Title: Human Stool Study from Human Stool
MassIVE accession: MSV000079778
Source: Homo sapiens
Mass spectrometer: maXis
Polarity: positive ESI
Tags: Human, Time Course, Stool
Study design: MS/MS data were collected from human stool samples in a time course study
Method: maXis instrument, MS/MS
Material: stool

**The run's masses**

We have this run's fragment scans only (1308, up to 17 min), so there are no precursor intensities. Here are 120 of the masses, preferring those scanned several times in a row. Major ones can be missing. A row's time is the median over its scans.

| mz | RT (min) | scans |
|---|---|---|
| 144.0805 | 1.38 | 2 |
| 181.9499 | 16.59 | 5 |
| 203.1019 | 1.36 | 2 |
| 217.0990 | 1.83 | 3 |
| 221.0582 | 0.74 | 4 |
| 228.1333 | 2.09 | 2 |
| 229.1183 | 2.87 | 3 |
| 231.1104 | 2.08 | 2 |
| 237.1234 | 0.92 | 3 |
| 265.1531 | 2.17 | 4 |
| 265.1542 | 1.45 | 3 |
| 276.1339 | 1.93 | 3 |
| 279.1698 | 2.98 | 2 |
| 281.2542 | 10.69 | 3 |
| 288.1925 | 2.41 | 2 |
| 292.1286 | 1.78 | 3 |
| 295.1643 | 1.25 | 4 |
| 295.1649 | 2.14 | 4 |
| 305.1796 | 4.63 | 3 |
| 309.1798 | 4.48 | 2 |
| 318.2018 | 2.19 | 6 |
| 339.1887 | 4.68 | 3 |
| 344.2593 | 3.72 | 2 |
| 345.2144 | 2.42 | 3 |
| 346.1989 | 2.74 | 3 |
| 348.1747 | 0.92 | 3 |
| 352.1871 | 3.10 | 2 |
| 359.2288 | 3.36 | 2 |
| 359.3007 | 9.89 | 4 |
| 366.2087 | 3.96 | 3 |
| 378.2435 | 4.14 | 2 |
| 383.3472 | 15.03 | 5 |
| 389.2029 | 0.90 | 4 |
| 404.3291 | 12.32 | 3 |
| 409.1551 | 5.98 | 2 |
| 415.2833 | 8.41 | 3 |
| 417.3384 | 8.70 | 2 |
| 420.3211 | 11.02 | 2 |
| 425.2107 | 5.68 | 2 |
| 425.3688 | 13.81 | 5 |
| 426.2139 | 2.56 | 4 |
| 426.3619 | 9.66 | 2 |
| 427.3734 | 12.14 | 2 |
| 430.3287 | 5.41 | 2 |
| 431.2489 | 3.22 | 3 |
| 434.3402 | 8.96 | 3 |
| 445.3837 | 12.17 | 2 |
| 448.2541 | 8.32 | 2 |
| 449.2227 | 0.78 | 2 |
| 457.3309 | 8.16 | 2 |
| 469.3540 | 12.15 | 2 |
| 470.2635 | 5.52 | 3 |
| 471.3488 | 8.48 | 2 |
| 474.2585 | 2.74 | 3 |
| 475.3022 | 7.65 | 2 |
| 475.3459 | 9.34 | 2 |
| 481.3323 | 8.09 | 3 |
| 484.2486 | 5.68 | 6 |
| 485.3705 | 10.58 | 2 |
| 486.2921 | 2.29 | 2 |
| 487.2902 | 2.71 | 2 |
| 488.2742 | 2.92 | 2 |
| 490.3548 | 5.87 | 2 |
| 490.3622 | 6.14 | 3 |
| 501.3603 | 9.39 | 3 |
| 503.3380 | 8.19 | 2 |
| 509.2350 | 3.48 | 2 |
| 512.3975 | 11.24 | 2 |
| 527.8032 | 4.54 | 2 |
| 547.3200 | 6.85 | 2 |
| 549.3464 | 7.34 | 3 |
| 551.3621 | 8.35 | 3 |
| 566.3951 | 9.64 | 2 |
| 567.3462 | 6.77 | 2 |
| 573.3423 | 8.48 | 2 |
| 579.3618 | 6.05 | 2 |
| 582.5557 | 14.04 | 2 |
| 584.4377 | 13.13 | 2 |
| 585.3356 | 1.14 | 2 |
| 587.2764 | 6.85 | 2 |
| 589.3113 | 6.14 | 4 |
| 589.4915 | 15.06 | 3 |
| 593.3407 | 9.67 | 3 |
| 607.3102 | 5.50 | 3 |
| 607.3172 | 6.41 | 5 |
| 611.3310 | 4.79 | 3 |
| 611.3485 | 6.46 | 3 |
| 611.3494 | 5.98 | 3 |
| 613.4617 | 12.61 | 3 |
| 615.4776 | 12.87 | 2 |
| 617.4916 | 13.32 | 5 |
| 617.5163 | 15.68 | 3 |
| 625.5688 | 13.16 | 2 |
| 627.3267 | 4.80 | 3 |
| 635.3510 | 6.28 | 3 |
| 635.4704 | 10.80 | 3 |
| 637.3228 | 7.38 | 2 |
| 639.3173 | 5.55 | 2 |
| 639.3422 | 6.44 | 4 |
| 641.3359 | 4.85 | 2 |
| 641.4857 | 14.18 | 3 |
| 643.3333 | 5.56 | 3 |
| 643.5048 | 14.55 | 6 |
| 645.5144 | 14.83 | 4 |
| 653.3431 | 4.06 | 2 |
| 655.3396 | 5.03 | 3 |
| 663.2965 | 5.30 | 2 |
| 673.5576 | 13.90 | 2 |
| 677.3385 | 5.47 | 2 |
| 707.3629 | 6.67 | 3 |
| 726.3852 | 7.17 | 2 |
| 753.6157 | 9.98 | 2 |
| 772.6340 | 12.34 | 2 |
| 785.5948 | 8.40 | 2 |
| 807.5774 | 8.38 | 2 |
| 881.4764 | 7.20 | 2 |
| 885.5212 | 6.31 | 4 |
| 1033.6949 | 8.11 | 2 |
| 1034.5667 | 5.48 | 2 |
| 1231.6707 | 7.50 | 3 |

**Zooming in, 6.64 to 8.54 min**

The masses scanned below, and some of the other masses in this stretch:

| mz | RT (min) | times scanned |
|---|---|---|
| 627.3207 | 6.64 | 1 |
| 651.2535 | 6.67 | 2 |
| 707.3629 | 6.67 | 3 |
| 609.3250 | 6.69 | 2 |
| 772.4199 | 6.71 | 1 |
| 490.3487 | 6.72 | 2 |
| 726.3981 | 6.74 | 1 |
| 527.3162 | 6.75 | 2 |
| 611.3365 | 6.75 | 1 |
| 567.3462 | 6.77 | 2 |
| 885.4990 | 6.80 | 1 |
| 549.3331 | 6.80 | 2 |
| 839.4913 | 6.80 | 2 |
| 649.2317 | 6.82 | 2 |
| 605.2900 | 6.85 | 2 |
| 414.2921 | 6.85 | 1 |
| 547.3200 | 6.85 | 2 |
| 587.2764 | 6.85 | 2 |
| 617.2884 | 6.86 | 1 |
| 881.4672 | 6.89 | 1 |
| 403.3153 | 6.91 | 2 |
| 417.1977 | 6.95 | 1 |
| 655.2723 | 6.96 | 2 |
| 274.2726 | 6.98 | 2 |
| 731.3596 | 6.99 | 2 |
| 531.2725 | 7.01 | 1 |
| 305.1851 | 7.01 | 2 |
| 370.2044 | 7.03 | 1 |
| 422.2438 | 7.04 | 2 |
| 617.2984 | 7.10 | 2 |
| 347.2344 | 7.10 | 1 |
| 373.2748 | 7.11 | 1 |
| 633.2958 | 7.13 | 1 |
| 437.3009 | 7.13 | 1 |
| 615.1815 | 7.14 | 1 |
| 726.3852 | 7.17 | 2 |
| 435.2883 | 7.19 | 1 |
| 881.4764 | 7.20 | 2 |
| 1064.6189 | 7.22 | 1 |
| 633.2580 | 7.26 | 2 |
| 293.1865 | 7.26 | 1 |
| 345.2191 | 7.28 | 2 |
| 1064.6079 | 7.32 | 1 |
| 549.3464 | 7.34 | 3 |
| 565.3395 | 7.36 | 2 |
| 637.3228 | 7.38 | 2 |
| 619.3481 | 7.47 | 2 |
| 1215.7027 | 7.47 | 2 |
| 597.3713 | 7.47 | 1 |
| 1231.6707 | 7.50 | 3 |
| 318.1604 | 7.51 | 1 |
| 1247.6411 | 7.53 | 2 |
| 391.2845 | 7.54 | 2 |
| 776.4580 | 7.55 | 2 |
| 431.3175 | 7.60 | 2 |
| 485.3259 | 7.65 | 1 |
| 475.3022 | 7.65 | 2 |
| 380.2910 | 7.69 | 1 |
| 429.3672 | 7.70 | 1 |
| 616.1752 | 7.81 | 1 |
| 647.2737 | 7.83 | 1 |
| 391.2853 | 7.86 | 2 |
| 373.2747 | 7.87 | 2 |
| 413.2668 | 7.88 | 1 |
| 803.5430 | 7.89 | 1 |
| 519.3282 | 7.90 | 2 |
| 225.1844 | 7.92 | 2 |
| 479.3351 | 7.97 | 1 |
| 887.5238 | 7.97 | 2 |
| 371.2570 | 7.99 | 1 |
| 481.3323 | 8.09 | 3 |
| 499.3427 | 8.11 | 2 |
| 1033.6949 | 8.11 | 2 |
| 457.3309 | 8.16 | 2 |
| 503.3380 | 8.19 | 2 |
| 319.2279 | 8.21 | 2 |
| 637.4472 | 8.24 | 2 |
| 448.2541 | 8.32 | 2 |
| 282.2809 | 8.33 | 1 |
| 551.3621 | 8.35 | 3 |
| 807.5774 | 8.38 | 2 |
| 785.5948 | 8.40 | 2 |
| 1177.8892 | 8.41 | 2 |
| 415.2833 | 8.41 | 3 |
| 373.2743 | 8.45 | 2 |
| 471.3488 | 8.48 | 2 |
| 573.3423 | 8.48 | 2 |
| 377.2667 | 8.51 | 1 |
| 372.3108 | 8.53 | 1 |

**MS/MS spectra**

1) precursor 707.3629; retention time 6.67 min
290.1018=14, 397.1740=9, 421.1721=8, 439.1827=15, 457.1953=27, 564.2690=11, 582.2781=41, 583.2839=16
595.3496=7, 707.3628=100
Candidate ion formulas, none certain: C38H51N4O9+ 0.10.

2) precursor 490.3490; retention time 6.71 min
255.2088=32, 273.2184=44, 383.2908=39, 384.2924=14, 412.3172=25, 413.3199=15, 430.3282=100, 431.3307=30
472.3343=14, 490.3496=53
The ion is C29H48NO5+. This scan alone may not settle the call.
Fragment ions:
  255.2088 C19H27+
  273.2184 C19H29O+
  383.2908 C26H39O2+ (C3H9NO3 lost)
  430.3282 C27H44NO3+ (C2H4O2 lost)
  490.3496 C29H48NO5+ (precursor)

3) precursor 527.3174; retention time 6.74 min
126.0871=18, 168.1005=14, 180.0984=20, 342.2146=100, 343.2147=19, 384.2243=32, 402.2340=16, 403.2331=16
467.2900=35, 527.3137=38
Tentative composition C29H43N4O5+. This scan alone may not settle the call.
Fragment ions:
  180.0984 C5H14N3O4+
  343.2147 C19H27N4O2+ (C10H16O3 lost)
  384.2243 C22H30N3O3+ (C7H13NO2 lost)
  403.2331 C21H31N4O4+ (C8H12O lost)
  467.2900 C28H39N2O4+ (CH4N2O lost)

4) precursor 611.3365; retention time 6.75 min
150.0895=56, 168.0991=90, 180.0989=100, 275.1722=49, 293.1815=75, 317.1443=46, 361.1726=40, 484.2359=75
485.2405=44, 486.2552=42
Ion C33H47N4O7+, likely [M+H]+ of C33H46N4O7; structure open. Class: Tetrapyrroles and derivatives.
Fragment ions:
  168.0991 C4H14N3O4+
  180.0989 C5H14N3O4+
  275.1722 C11H23N4O4+
  293.1815 C11H25N4O5+
  317.1443 C12H21N4O6+
  484.2359 C27H34NO7+ (C6H13N3 lost)
  486.2552 C26H36N3O6+ (C7H11NO lost)

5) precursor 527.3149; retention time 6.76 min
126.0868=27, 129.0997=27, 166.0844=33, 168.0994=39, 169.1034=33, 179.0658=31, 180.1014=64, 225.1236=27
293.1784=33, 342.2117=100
Not annotated.

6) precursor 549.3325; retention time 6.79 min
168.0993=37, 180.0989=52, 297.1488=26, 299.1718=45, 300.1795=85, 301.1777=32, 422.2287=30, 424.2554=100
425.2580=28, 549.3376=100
Tentative composition C32H43N4O4+. What was isolated is the M+2 isotope of that ion.

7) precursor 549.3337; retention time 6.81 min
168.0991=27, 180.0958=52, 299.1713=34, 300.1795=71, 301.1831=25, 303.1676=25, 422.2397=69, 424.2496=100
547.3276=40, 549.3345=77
Tentative composition C32H43N4O4+. What was isolated is the M+2 isotope of that ion.

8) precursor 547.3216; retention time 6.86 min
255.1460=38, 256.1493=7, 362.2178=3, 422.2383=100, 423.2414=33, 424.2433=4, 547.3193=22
Ion C32H43N4O4+, likely [M+H]+ of C32H42N4O4; structure open. Class: Tetrapyrroles and derivatives.
Fragment ions:
  255.1460 C11H19N4O3+

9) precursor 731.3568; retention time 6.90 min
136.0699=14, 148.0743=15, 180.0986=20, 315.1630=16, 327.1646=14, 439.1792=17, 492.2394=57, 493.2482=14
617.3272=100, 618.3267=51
Unknown.

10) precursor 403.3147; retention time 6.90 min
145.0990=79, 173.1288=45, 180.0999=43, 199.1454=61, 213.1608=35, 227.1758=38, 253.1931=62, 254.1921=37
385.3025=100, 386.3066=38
Precursor loses H2O to 385.3025.

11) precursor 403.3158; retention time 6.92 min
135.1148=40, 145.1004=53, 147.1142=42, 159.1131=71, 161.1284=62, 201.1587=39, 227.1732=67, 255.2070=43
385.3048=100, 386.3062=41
The ion is C26H43O3+. This scan alone may not settle the call. Some main peaks are unassigned, so the spectrum may be mixed.

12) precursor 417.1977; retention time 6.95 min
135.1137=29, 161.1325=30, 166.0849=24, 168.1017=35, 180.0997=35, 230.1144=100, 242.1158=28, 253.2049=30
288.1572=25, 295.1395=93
Precursor loses C5H7NO3 to 288.1572.

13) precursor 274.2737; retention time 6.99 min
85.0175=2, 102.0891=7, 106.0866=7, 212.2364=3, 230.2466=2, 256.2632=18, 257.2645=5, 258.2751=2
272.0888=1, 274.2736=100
Tentative composition C16H36NO2+.
Fragment ions:
  106.0866 C4H12NO2+ (C12H24 lost)
  212.2364 C14H30N+ (C2H6O2 lost)
  230.2466 C14H32NO+ (C2H4O lost)
  256.2632 C16H34NO+ (H2O lost)
  274.2736 C16H36NO2+ (precursor)
Possible structures (probability):
  11% Palmitic acid, CCCCCCCCCCCCCCCC(=O)O as [M+NH4]+
  4% Lauryldiethanolamine, CCCCCCCCCCCCN(CCO)CCO as [M+H]+
  85% something else

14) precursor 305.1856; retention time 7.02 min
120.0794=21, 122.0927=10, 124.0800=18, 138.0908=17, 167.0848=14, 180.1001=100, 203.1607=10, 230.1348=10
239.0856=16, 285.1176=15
Candidate ion formulas, none certain: C17H25N2O3+ 0.12.

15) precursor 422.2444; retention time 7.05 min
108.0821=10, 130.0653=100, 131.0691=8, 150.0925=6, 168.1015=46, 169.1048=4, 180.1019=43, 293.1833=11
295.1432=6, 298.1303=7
Ion C25H32N3O3+, likely [M+H]+ of C25H31N3O3; structure open.
Fragment ions:
  108.0821 C7H10N+
  130.0653 C9H8N+
  150.0925 C9H12NO+
  168.1015 C9H14NO2+
  180.1019 C10H14NO2+
  293.1833 C16H25N2O3+ (C9H7N lost)
  295.1432 C18H19N2O2+ (C7H13NO lost)

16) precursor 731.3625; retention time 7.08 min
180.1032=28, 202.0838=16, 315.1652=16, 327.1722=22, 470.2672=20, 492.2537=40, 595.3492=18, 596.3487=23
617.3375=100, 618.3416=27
No annotation.

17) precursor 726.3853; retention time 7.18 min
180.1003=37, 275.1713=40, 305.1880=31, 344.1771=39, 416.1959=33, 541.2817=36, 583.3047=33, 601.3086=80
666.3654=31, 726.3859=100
Precursor loses C2H4O2 to 666.3654.

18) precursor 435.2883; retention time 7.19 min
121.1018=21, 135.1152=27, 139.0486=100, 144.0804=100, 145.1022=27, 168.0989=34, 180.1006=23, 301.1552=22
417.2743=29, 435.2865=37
Fragments with one fitting formula: 121.1018 C9H13+.

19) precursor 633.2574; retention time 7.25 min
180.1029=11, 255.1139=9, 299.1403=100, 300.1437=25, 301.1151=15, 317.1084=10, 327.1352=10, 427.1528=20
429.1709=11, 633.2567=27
Tentative composition C33H37N4O9+.
Fragment ions:
  180.1029 C10H14NO2+
  255.1139 C15H15N2O2+
  633.2567 C33H37N4O9+ (precursor)

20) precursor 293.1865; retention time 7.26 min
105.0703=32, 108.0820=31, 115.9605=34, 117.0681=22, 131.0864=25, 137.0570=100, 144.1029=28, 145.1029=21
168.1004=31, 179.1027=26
Tentative composition C16H25N2O3+. This scan alone may not settle the call. Some main peaks are unassigned, so the spectrum may be mixed.

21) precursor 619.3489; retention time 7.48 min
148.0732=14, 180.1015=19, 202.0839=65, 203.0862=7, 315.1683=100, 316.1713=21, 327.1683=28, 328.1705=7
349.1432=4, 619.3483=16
[M+Na]+ of C33H48N4O6, probably Stercobilinogen, CCC1C(=O)NC(Cc2[nH]c(Cc3[nH]c(CC4NC(=O)C(C)C4CC)c(C)c3CCC(=O)O)c(CCC(=O)O)c2C)C1C.
Possible structures for C33H48N4O6 [M+Na]+ (probability):
  76% Stercobilinogen, CCC1C(=O)NC(Cc2[nH]c(Cc3[nH]c(CC4NC(=O)C(C)C4CC)c(C)c3CCC(=O)O)c(CCC(=O)O)c2C)C1C
  24% something else

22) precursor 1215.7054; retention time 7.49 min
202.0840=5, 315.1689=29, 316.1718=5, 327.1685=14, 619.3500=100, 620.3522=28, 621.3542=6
Appears at about the same time as scan 21, and the two masses fit one molecule, C33H48N4O6, as [M+Na]+ there and [2M+Na]+ here. That would make the ion C66H96N8NaO12+.

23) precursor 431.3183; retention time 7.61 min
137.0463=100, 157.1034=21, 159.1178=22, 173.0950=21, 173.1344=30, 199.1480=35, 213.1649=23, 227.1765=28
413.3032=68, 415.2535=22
Tentative composition C27H43O4+. Some main peaks are unassigned, so the spectrum may be mixed.

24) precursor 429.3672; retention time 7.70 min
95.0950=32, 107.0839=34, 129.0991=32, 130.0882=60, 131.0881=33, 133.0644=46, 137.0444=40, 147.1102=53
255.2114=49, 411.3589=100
Tentative composition C29H49O2+. The call may need more than this one scan. Some main peaks are unassigned, so the spectrum may be mixed.

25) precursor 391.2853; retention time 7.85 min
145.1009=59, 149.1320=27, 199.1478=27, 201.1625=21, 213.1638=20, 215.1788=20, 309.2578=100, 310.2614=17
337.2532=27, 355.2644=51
12-Ketolithocholic acid, C24H38O4, [M+H]+, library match (level 2). SMILES CC(CCC(=O)O)C1CCC2C3CCC4CC(O)CCC4(C)C3CC(=O)C12C. (Lipids and lipid-like molecules > Steroids and steroid derivatives).
Fragment ions:
  145.1009 C11H13+
  149.1320 C11H17+
  199.1478 C15H19+ (C9H20O4 lost)
  201.1625 C15H21+ (C9H18O4 lost)
  213.1638 C16H21+ (C8H18O4 lost)
  215.1788 C16H23+ (C8H16O4 lost)
  309.2578 C23H33+
  337.2532 C24H33O+ (3 H2O lost)
  355.2644 C24H35O2+ (2 H2O lost)

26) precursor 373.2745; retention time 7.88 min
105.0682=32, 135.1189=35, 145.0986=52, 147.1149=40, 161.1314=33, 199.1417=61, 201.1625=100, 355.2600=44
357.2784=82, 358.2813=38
Elutes with scan 25, and together they fit one molecule, C24H38O4, as [M+H]+ there and [M+H-H2O]+ here. That would make the ion C24H37O3+.

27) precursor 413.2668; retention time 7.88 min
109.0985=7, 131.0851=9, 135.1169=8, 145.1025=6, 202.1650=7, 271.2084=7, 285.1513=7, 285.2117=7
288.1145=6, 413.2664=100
Elutes with scan 25, and the two masses fit one molecule, C24H38O4, as [M+H]+ there and [M+Na]+ here. The ion is then C24H38NaO4+.
Fragment ions:
  135.1169 C10H15+
  145.1025 C11H13+
  271.2084 C19H27O+ (C5H11NaO3 lost)
  413.2664 C24H38NaO4+ (precursor)
Possible structures for C24H38O4 [M+Na]+ (probability):
  20% Apocholic acid, CC(CCC(=O)O)C1CCC2=C3CCC4CC(O)CCC4(C)C3CC(O)C21C
  7% 3alpha,12beta-Dihydroxy-5beta-chol-6-en-24-oic Acid, CC(CCC(=O)O)C1CCC2C3C=CC4CC(O)CCC4(C)C3CC(O)C12C
  4% 3beta,19-Dihydroxychol-5-en-24-oic Acid, CC(CCC(=O)O)C1CCC2C3CC=C4CC(O)CCC4(CO)C3CCC12C
  69% something else

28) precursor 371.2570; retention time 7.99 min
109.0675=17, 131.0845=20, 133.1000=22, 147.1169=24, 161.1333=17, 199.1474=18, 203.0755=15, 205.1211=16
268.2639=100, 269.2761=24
The ion is C24H35O3+. This scan alone may not settle the call. Some main peaks are unassigned, so the spectrum may be mixed.

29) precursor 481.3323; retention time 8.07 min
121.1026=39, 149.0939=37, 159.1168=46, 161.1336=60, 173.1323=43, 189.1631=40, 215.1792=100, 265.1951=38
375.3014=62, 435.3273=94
The ion is C31H45O4+. This scan alone may not settle the call.
Fragment ions:
  121.1026 C9H13+
  159.1168 C12H15+
  161.1336 C12H17+
  173.1323 C13H17+
  189.1631 C14H21+
  215.1792 C16H23+
  265.1951 C20H25+
  375.3014 C28H39+ (C3H6O4 lost)
  435.3273 C30H43O2+ (CH2O2 lost)

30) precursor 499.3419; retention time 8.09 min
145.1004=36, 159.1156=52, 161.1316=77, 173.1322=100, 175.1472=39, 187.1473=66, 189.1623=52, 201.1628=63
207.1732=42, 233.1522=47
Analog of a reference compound (C=C(C)C1CCC2(C(=O)O)CCC3(C)C(CCC4C5(C)CCC(=O)C(C)(C)C5C(O)CC43C)C12); mass difference +27.9949, +CO. So [M+H]+ of C31H46O5. The formula is firmer than the structure.
Fragment ions:
  145.1004 C11H13+
  159.1156 C12H15+
  161.1316 C12H17+
  173.1322 C13H17+
  175.1472 C13H19+
  187.1473 C14H19+
  189.1623 C14H21+
  201.1628 C15H21+
  233.1522 C15H21O2+

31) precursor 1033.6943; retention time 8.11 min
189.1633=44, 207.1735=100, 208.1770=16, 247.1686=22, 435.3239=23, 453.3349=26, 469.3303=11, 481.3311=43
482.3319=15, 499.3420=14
Not annotated.

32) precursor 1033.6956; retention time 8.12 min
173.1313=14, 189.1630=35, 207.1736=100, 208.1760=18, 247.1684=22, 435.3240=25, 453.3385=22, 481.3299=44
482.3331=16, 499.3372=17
Unknown.

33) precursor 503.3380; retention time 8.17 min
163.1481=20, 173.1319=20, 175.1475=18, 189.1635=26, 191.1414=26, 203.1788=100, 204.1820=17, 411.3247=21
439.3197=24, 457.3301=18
[M+H]+ of C30H46O6; best candidate, uncertain: Medicagenic acid, CC1(C)CCC2(C(=O)O)CCC3(C)C(=CCC4C5(C)CC(O)C(O)C(C)(C(=O)O)C5CCC43C)C2C1. Class: Prenol lipids.
Fragment ions:
  163.1481 C12H19+
  173.1319 C13H17+
  175.1475 C13H19+
  189.1635 C14H21+
  191.1414 C13H19O+
  203.1788 C15H23+
  411.3247 C28H43O2+ (C2H4O4 lost)
  439.3197 C29H43O3+ (CH2O2 + H2O lost)
  457.3301 C29H45O4+ (CH2O2 lost)
Possible structures for C30H46O6 [M+H]+ (probability):
  69% Medicagenic acid, CC1(C)CCC2(C(=O)O)CCC3(C)C(=CCC4C5(C)CC(O)C(O)C(C)(C(=O)O)C5CCC43C)C2C1
  31% something else

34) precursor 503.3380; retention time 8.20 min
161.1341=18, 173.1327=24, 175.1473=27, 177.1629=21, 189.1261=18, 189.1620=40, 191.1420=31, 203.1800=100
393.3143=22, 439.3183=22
[M+H]+ of C30H46O6; best candidate, uncertain: Medicagenic acid, CC1(C)CCC2(C(=O)O)CCC3(C)C(=CCC4C5(C)CC(O)C(O)C(C)(C(=O)O)C5CCC43C)C2C1. Class: Prenol lipids.
Fragment ions:
  161.1341 C12H17+
  173.1327 C13H17+
  175.1473 C13H19+
  177.1629 C13H21+
  189.1261 C13H17O+
  189.1620 C14H21+
  191.1420 C13H19O+
  203.1800 C15H23+
  393.3143 C28H41O+ (C2H6O5 lost)
  439.3183 C29H43O3+ (CH2O2 + H2O lost)
Possible structures for C30H46O6 [M+H]+ (probability):
  69% Medicagenic acid, CC1(C)CCC2(C(=O)O)CCC3(C)C(=CCC4C5(C)CC(O)C(O)C(C)(C(=O)O)C5CCC43C)C2C1
  31% something else

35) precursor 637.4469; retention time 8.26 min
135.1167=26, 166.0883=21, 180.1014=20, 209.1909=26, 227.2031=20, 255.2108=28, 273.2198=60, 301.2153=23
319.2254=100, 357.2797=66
Tentative composition C40H61O6+.
Fragment ions:
  135.1167 C10H15+
  209.1909 C14H25O+
  227.2031 C14H27O2+
  255.2108 C19H27+
  273.2198 C19H29O+
  301.2153 C20H29O2+
  319.2254 C20H31O3+
  357.2797 C24H37O2+

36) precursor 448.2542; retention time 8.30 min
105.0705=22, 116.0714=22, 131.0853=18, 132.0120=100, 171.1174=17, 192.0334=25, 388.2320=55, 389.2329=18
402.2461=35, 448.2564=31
Precursor loses CH2O2 to 402.2461, C2H4O2 to 388.2320. Fragments with one fitting formula: 116.0714 C5H10NO2+.

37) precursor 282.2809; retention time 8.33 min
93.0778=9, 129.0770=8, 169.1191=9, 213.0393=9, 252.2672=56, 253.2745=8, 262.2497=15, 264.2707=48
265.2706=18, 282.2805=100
Tentative composition C18H36NO+.

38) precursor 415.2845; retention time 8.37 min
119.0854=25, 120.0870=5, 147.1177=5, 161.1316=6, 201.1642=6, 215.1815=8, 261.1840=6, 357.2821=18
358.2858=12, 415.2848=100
[M+Na]+ of C24H40O4; a weak lead is Deoxycholic acid, CC(CCC(=O)O)C1CCC2C3CCC4CC(O)CCC4(C)C3CC(O)C12C or something close to it. Class: Steroids and steroid derivatives.
Fragment ions:
  119.0854 C9H11+
  147.1177 C11H15+
  201.1642 C15H21+
  215.1815 C16H23+
  357.2821 C24H37O2+

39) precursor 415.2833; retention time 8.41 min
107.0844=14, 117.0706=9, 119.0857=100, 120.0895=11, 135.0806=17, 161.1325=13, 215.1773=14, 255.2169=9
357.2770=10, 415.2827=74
Tentative composition C24H40NaO4+.
Fragment ions:
  117.0706 C9H9+
  119.0857 C9H11+
  135.0806 C9H11O+
  161.1325 C12H17+
  415.2827 C24H40NaO4+ (precursor)

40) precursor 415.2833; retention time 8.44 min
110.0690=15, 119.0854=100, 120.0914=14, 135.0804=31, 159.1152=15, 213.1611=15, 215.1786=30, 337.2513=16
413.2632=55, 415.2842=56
[M+Na]+ of C24H40O4; a weak lead is ChenoDeoxyCholic acid, CC(CCC(=O)O)C1CCC2C3C(O)CC4CC(O)CCC4(C)C3CCC12C or something close to it. This scan alone may not settle the call.
Fragment ions:
  119.0854 C9H11+
  135.0804 C9H11O+
  415.2842 C24H40NaO4+ (precursor)

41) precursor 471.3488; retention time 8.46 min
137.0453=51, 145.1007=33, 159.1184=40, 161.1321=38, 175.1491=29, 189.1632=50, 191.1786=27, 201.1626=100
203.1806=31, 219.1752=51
Ion C30H47O4+, likely [M+H]+ of C30H46O4; structure open. Class: Prenol lipids.
Fragment ions:
  145.1007 C11H13+
  159.1184 C12H15+
  161.1321 C12H17+
  175.1491 C13H19+
  189.1632 C14H21+
  191.1786 C14H23+
  201.1626 C15H21+
  203.1806 C15H23+
  219.1752 C15H23O+
Possible structures (probability):
  8% CC1(C)CCC2(C(=O)O)CCC3(C)C(=CCC4C5(C)CCC(=O)C(C)(CO)C5CCC43C)C2C1 as [M+H]+
  7% C=C(C)C1CCC2(C(=O)O)CCC3(C)C(CCC4C5(C)CCC(=O)C(C)(C)C5C(O)CC43C)C12 as [M+H]+
  3% Asiatic Acid, CC1CCC2(C(=O)O)CCC3(C)C(=CCC4C5(C)CC(O)C(O)C(C)(CO)C5CCC43C)C2C1C as [M+H-H2O]+
  82% something else

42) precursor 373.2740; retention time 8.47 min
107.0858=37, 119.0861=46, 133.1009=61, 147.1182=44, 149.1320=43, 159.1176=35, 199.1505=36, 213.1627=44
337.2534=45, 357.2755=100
The ion is C24H37O3+. Class: Steroids and steroid derivatives. Possibly formed in the source.
Fragment ions:
  107.0858 C8H11+
  119.0861 C9H11+
  133.1009 C10H13+
  147.1182 C11H15+
  149.1320 C11H17+
  159.1176 C12H15+
  199.1505 C15H19+ (C9H18O3 lost)
  213.1627 C16H21+ (C8H16O3 lost)
  337.2534 C24H33O+ (2 H2O lost)

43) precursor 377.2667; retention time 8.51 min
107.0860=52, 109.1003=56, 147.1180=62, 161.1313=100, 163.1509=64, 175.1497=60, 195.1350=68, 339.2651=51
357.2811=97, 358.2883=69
Tentative composition C23H37O4+.
Fragment ions:
  107.0860 C8H11+
  109.1003 C8H13+
  147.1180 C11H15+
  161.1313 C12H17+
  175.1497 C13H19+

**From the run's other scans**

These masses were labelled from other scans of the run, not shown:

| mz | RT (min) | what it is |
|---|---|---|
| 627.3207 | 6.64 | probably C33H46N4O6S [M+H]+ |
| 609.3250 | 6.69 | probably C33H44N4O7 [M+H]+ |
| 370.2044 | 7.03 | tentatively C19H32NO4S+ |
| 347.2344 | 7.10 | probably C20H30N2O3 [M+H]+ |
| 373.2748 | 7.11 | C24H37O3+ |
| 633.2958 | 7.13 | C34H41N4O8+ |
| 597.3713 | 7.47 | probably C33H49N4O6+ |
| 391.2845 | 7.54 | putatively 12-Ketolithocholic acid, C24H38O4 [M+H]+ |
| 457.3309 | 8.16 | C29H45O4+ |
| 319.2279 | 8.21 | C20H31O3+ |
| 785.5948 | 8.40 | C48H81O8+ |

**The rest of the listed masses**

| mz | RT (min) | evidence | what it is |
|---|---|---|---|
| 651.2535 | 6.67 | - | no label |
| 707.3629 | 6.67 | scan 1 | no label |
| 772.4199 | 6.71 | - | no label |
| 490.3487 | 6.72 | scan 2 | probably C29H48NO5+ |
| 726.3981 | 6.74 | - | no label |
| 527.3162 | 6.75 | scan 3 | tentatively C29H43N4O5+ |
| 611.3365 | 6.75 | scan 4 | probably C33H46N4O7 [M+H]+ |
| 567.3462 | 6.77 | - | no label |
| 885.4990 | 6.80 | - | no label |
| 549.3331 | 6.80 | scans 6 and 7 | perhaps an isotope peak of C32H43N4O4+ |
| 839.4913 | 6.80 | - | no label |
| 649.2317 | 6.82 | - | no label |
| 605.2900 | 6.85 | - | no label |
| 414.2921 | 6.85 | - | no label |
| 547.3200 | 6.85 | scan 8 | probably C32H42N4O4 [M+H]+ |
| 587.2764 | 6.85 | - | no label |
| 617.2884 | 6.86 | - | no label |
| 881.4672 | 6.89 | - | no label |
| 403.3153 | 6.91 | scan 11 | probably C26H43O3+ (the spectrum may be mixed) |
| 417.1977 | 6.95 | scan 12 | no label |
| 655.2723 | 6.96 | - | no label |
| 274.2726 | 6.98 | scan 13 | tentatively C16H36NO2+ |
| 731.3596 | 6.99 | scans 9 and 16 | no label |
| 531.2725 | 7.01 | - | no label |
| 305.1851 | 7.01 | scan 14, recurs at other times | no label (perhaps background, or a peak's tail) |
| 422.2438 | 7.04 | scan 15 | probably C25H31N3O3 [M+H]+ |
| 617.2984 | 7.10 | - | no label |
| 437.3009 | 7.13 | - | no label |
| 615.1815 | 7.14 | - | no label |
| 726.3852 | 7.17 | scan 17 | no label |
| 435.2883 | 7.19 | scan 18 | no label |
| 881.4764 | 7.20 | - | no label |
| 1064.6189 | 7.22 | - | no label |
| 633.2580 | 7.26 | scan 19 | tentatively C33H37N4O9+ |
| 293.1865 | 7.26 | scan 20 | tentatively C16H25N2O3+ (the spectrum may be mixed) |
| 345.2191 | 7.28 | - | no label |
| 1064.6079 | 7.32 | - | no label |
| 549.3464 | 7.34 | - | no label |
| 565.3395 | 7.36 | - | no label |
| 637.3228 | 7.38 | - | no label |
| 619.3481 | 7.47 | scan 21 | likely Stercobilinogen, C33H48N4O6 [M+Na]+ |
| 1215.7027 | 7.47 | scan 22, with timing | probably [2M+Na]+ of the molecule that gives 619.3481 (likely Stercobilinogen) |
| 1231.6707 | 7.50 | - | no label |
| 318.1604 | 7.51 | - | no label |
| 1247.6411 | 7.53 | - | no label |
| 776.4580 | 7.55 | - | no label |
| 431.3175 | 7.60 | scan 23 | tentatively C27H43O4+ (the spectrum may be mixed) |
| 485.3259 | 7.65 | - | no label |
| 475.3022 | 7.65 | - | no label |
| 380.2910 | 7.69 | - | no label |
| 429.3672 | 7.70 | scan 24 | tentatively C29H49O2+ (the spectrum may be mixed) |
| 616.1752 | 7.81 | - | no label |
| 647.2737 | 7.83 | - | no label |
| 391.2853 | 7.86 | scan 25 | putatively 12-Ketolithocholic acid, C24H38O4 [M+H]+ |
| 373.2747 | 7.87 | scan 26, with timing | probably [M+H-H2O]+ of the molecule that gives 391.2853 (putatively 12-Ketolithocholic acid) |
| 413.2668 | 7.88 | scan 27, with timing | probably [M+Na]+ of the molecule that gives 391.2853 (putatively 12-Ketolithocholic acid) |
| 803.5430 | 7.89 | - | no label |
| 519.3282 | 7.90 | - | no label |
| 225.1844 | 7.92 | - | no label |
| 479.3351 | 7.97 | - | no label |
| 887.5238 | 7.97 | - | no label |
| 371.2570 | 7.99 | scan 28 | probably C24H35O3+ (the spectrum may be mixed) |
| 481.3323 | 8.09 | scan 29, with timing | probably [M+H-H2O]+ of the molecule that gives 499.3427 (C31H46O5) |
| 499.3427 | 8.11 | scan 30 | probably C31H46O5 [M+H]+ |
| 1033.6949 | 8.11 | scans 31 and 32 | no label |
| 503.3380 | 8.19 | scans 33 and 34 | tentatively Medicagenic acid, C30H46O6 [M+H]+ |
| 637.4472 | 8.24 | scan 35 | tentatively C40H61O6+ |
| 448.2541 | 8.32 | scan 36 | no label |
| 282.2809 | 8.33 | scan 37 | tentatively C18H36NO+ |
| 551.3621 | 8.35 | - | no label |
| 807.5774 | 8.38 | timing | probably [2M+Na]+ of the molecule that gives 415.2833 (tentatively Deoxycholic acid or an isomer) |
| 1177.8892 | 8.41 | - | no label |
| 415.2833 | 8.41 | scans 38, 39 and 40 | tentatively Deoxycholic acid or an isomer, C24H40O4 [M+Na]+ |
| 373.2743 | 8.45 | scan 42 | C24H37O3+ |
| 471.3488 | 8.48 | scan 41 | probably C30H46O4 [M+H]+ |
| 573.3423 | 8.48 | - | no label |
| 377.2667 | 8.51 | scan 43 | tentatively C23H37O4+ |
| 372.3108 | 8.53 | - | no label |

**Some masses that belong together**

- At 7.47 min, 2 masses probably come from one molecule, likely Stercobilinogen (C33H48N4O6): 619.3481 [M+Na]+ and 1215.7027 [2M+Na]+.
- At 7.86 min, 3 masses probably come from one molecule, putatively 12-Ketolithocholic acid (C24H38O4): 391.2853 [M+H]+, 413.2668 [M+Na]+ and 373.2747 [M+H-H2O]+.
- At 8.11 min, 2 masses probably come from one molecule, C31H46O5: 499.3427 [M+H]+ and 481.3323 [M+H-H2O]+.
- At 8.41 min, 2 masses probably come from one molecule, tentatively Deoxycholic acid or an isomer (C24H40O4): 415.2833 [M+Na]+ and 807.5774 [2M+Na]+.